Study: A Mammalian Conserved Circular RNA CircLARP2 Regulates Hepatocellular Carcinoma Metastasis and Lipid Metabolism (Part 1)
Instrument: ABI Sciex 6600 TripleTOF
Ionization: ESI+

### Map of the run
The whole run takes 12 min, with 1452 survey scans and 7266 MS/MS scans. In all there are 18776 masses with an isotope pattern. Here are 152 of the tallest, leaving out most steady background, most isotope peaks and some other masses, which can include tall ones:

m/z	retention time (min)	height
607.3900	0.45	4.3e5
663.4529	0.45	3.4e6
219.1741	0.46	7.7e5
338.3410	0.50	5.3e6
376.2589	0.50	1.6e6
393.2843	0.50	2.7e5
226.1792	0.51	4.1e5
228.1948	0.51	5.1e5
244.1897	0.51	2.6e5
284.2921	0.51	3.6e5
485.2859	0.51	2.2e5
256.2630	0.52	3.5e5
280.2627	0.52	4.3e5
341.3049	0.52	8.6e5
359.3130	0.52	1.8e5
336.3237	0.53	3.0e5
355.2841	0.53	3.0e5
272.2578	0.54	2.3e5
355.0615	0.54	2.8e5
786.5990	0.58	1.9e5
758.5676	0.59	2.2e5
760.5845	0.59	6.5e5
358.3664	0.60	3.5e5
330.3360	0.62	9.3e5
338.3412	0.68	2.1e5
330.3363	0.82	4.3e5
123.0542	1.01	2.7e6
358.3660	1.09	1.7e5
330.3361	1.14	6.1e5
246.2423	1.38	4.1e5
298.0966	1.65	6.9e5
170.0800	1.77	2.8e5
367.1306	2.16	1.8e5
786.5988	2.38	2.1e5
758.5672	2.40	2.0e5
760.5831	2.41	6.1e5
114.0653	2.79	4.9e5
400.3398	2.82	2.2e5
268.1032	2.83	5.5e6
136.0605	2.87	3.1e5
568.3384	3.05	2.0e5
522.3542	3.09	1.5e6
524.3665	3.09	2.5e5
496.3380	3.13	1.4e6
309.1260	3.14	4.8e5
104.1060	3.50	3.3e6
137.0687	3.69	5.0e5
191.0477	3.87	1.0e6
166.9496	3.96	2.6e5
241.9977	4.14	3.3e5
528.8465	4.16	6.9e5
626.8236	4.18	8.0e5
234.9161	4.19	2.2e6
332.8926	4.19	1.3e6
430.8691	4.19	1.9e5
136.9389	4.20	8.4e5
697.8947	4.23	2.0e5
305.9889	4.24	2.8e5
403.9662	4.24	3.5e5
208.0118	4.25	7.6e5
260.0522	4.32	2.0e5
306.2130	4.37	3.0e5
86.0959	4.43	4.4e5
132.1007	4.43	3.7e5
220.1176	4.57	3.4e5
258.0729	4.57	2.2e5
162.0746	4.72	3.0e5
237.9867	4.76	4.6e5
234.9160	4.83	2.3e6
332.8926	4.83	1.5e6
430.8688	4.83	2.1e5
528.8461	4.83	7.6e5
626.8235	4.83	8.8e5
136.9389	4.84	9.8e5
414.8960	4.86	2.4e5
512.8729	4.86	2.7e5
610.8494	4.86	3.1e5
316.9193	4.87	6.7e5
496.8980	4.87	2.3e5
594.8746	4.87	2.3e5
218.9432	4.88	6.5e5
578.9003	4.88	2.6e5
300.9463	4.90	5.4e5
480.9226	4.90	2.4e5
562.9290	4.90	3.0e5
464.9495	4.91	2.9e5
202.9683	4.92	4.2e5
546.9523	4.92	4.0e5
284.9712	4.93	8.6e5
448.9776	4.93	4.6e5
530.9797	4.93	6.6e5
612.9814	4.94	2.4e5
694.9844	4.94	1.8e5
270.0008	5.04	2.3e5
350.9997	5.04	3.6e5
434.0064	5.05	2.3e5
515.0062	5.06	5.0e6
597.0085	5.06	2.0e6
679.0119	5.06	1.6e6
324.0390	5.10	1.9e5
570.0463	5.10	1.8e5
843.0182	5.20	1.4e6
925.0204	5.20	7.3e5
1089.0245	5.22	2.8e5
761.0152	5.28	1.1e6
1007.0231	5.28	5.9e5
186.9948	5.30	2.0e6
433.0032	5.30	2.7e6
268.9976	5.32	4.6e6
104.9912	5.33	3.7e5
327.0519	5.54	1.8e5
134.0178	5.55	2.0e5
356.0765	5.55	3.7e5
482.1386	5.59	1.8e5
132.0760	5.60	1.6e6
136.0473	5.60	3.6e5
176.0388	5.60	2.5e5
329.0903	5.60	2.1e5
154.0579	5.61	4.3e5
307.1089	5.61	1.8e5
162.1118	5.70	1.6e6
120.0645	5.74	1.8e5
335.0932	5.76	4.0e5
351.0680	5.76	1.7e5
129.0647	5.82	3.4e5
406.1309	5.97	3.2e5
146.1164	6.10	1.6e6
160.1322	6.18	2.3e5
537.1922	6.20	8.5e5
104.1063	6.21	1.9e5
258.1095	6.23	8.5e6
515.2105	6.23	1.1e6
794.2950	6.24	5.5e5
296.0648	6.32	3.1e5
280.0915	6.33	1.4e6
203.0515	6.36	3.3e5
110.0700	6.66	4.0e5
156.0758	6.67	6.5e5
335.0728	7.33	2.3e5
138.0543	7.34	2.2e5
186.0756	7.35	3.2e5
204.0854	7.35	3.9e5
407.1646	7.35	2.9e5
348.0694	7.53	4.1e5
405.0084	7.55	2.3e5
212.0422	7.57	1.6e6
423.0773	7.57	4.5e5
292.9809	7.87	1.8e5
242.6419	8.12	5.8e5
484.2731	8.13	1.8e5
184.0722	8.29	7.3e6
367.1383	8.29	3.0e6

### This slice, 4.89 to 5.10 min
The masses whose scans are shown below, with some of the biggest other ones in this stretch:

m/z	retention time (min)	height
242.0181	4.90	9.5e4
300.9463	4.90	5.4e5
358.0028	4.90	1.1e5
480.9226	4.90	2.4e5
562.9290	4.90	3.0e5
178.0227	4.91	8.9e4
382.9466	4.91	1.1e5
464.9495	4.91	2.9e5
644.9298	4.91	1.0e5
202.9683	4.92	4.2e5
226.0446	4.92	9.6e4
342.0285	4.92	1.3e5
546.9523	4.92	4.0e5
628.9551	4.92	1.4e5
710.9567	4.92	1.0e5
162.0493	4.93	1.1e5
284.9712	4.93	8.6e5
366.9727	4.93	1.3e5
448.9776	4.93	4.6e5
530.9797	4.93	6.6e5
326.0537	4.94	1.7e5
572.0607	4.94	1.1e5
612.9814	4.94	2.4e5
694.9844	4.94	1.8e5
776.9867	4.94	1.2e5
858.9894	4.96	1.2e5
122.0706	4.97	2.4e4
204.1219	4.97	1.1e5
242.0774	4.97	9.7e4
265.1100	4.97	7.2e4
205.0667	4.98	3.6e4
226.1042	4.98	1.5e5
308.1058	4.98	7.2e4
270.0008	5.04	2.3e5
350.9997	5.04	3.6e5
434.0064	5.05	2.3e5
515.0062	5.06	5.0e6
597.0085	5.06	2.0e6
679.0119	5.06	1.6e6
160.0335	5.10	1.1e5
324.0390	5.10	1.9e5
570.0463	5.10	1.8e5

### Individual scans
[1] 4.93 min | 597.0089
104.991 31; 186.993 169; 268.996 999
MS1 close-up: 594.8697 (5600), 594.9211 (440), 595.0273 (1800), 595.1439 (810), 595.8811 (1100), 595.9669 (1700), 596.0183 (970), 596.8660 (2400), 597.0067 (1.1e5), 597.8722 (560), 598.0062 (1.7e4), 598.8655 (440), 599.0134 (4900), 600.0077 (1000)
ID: Reads as salt cluster ion (C14H21O14Na8+).

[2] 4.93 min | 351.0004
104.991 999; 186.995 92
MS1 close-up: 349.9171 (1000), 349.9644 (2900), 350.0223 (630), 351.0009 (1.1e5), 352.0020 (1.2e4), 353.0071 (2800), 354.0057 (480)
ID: Reads as salt cluster ion (C8H12O8Na5+).

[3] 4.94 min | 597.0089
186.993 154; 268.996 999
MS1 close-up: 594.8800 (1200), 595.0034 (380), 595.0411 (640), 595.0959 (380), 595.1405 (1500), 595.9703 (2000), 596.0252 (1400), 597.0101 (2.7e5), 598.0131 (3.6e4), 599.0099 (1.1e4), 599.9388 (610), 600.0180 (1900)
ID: Reads as salt cluster ion (C14H21O14Na8+).

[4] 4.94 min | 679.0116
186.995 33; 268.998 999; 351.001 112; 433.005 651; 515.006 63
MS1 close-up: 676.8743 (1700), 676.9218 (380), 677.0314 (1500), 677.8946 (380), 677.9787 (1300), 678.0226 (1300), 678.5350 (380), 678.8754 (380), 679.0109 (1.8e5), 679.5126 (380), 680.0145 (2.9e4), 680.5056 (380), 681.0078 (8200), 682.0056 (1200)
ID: Reads as salt cluster ion (C16H24O16Na9+).

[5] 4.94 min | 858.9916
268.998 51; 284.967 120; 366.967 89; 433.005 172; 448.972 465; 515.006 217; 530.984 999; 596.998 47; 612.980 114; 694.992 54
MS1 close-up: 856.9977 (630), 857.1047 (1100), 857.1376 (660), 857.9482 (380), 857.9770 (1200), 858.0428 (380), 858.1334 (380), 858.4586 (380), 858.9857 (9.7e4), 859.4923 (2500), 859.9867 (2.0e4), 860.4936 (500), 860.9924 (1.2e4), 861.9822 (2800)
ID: Reads as salt cluster ion (C18H30O22PNa10+).

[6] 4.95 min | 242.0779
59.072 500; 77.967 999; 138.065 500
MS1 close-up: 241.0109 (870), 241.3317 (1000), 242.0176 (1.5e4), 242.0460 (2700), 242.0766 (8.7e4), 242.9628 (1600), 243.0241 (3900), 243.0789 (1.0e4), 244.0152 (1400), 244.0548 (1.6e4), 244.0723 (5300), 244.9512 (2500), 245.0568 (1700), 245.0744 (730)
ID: Ion formula C9H17KNO4+; adduct and structure open. Another ion of the same compound would help confirm this.

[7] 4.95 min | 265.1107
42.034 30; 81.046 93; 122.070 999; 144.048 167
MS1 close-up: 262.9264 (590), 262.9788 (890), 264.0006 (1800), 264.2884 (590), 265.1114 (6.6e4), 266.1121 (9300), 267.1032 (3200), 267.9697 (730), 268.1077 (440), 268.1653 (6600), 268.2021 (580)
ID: Ion formula C12H17N4OS+; adduct and structure open. Likely class: Diazines.
Fragment ions:
- 144.048 C6H10NOS+
- 122.070 C6H8N3+
- 81.046 C4H5N2+

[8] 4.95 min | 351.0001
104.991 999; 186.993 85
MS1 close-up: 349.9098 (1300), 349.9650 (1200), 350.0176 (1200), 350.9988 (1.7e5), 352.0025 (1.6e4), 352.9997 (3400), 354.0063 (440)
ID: Reads as salt cluster ion (C8H12O8Na5+).

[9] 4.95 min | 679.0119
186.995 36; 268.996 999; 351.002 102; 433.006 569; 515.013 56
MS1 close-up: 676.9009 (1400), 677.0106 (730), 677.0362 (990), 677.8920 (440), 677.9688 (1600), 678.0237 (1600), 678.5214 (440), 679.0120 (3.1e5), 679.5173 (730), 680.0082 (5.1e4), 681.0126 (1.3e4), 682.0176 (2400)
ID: Reads as salt cluster ion (C16H24O16Na9+).

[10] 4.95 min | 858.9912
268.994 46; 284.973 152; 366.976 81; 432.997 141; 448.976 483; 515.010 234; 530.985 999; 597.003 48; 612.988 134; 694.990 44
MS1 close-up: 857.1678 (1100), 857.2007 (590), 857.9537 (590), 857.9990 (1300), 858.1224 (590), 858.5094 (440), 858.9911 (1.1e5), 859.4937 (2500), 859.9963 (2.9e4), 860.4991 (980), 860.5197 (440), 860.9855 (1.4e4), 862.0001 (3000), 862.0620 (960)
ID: Reads as salt cluster ion (C18H30O22PNa10+).

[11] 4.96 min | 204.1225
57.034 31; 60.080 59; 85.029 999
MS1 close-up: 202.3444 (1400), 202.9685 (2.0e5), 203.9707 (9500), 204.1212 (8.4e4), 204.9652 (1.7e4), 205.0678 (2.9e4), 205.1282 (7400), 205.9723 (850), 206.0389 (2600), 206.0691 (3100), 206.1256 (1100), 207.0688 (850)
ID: Appears at about the same time as scan 6, and together they fit one molecule, C9H17NO4, as [M+K]+ there and [M+H]+ here. The ion is then C9H18NO4+.
Fragment ions:
- 85.029 C4H5O2+
- 60.080 C3H10N+

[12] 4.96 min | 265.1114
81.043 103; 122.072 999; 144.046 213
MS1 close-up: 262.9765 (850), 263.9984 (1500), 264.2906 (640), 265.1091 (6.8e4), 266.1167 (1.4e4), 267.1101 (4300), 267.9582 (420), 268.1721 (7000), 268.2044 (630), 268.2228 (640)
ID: Ion formula C12H17N4OS+; adduct and structure open. Likely class: Diazines.
Fragment ions:
- 122.072 C6H8N3+
- 81.043 C4H5N2+

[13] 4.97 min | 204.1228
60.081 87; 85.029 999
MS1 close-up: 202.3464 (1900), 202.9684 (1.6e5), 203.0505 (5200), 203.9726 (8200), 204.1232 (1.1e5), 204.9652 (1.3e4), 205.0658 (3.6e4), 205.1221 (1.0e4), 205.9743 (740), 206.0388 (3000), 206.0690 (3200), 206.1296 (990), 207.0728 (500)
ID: Elutes with scan 6, and the two masses fit one molecule, C9H17NO4, as [M+K]+ there and [M+H]+ here. C9H17NO4, seen as [M+H]+. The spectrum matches Acetylcarnitine, CC(=O)OC(CC(=O)[O-])C[N+](C)(C)C (MSI level 2). Class: Lipids and lipid-like molecules > Fatty Acyls.
Fragment ions:
- 85.029 C4H5O2+ acylcarnitine marker
- 60.081 C3H10N+ protonated trimethylamine

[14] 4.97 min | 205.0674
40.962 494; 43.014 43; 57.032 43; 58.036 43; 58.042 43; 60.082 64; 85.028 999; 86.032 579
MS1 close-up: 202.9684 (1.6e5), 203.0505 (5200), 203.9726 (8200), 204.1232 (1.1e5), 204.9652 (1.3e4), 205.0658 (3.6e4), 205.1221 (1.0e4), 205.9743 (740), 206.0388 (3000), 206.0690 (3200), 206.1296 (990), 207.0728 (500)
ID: [M+Na]+ of C6H14O6; probably Mannitol, OCC(O)C(O)C(O)C(O)CO or a near isomer.

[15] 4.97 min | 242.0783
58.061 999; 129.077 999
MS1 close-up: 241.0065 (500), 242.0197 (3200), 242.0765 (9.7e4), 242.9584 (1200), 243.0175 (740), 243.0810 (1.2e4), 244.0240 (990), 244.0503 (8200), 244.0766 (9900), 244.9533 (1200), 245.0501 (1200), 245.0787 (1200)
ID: Elutes with scan 13, and together they fit one molecule, C9H17NO4, as [M+H]+ there and [M+K]+ here. So this ion is probably C9H17KNO4+.

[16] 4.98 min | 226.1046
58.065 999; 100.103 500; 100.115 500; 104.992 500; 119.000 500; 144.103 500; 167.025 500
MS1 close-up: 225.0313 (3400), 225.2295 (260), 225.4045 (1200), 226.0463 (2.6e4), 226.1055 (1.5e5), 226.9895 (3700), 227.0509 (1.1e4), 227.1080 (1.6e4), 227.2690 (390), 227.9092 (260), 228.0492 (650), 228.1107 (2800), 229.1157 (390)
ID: Comes out with scan 13, and the two masses fit one molecule, C9H17NO4, as [M+H]+ there and [M+Na]+ here. The ion is then C9H17NNaO4+.

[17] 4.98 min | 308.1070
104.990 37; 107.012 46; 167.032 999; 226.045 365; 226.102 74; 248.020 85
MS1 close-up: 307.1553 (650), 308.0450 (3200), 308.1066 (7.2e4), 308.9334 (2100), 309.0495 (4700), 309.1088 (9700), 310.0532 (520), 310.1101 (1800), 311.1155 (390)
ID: Candidate ion formulas, none certain: C12H23NO4PS+ 0.32.

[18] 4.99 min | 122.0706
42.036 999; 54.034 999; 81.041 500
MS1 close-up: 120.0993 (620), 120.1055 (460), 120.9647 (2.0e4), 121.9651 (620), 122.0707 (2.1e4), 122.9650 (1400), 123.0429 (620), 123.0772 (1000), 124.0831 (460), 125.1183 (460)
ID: Appears at about the same time as scan 7, which has this ion among its fragments, so it may be a piece broken off in the ion source. Without that clue: Ion formula C6H8N3+; adduct and structure open. A better scan would help confirm this. Some main peaks are unassigned, so the spectrum may be mixed.

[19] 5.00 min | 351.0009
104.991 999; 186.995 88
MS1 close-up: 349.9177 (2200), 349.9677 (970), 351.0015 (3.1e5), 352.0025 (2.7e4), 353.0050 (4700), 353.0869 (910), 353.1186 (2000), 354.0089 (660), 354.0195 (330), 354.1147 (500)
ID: Reads as salt cluster ion (C8H12O8Na5+).

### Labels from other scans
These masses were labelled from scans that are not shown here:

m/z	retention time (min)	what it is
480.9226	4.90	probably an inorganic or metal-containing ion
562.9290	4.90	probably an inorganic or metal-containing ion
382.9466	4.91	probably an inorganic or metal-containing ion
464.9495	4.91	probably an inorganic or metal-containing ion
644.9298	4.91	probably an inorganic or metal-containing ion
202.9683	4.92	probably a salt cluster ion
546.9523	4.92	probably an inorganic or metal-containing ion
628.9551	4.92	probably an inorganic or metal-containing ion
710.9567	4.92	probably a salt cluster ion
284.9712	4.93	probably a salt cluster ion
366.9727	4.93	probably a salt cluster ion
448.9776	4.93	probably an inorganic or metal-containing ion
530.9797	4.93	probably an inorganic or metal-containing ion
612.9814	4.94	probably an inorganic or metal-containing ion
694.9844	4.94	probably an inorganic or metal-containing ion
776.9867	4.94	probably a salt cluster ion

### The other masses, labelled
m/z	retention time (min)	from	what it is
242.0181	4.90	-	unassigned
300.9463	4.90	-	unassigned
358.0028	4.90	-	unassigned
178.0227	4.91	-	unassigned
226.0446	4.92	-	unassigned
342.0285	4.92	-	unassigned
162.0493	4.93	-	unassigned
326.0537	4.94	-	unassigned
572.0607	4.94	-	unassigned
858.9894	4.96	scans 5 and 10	probably a salt cluster ion
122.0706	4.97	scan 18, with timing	C6H8N3+, probably an in-source fragment of the molecule that gives 265.1100 (C12H17N4OS+)
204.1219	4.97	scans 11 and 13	putatively Acetylcarnitine, C9H17NO4 [M+H]+
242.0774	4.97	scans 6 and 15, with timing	probably [M+K]+ of the molecule that gives 204.1219 (putatively Acetylcarnitine)
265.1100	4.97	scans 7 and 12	C12H17N4OS+
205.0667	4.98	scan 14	likely Mannitol or an isomer, C6H14O6 [M+Na]+
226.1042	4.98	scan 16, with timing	probably [M+Na]+ of the molecule that gives 204.1219 (putatively Acetylcarnitine)
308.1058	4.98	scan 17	unassigned
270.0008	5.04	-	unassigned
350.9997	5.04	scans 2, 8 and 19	probably a salt cluster ion
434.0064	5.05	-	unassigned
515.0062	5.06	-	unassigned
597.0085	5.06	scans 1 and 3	probably a salt cluster ion
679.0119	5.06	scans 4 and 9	probably a salt cluster ion
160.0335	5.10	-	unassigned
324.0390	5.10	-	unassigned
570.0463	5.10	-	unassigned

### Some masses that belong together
- At 4.97 min, 3 masses probably come from one molecule, putatively Acetylcarnitine (C9H17NO4): 204.1219 [M+H]+, 226.1042 [M+Na]+ and 242.0774 [M+K]+.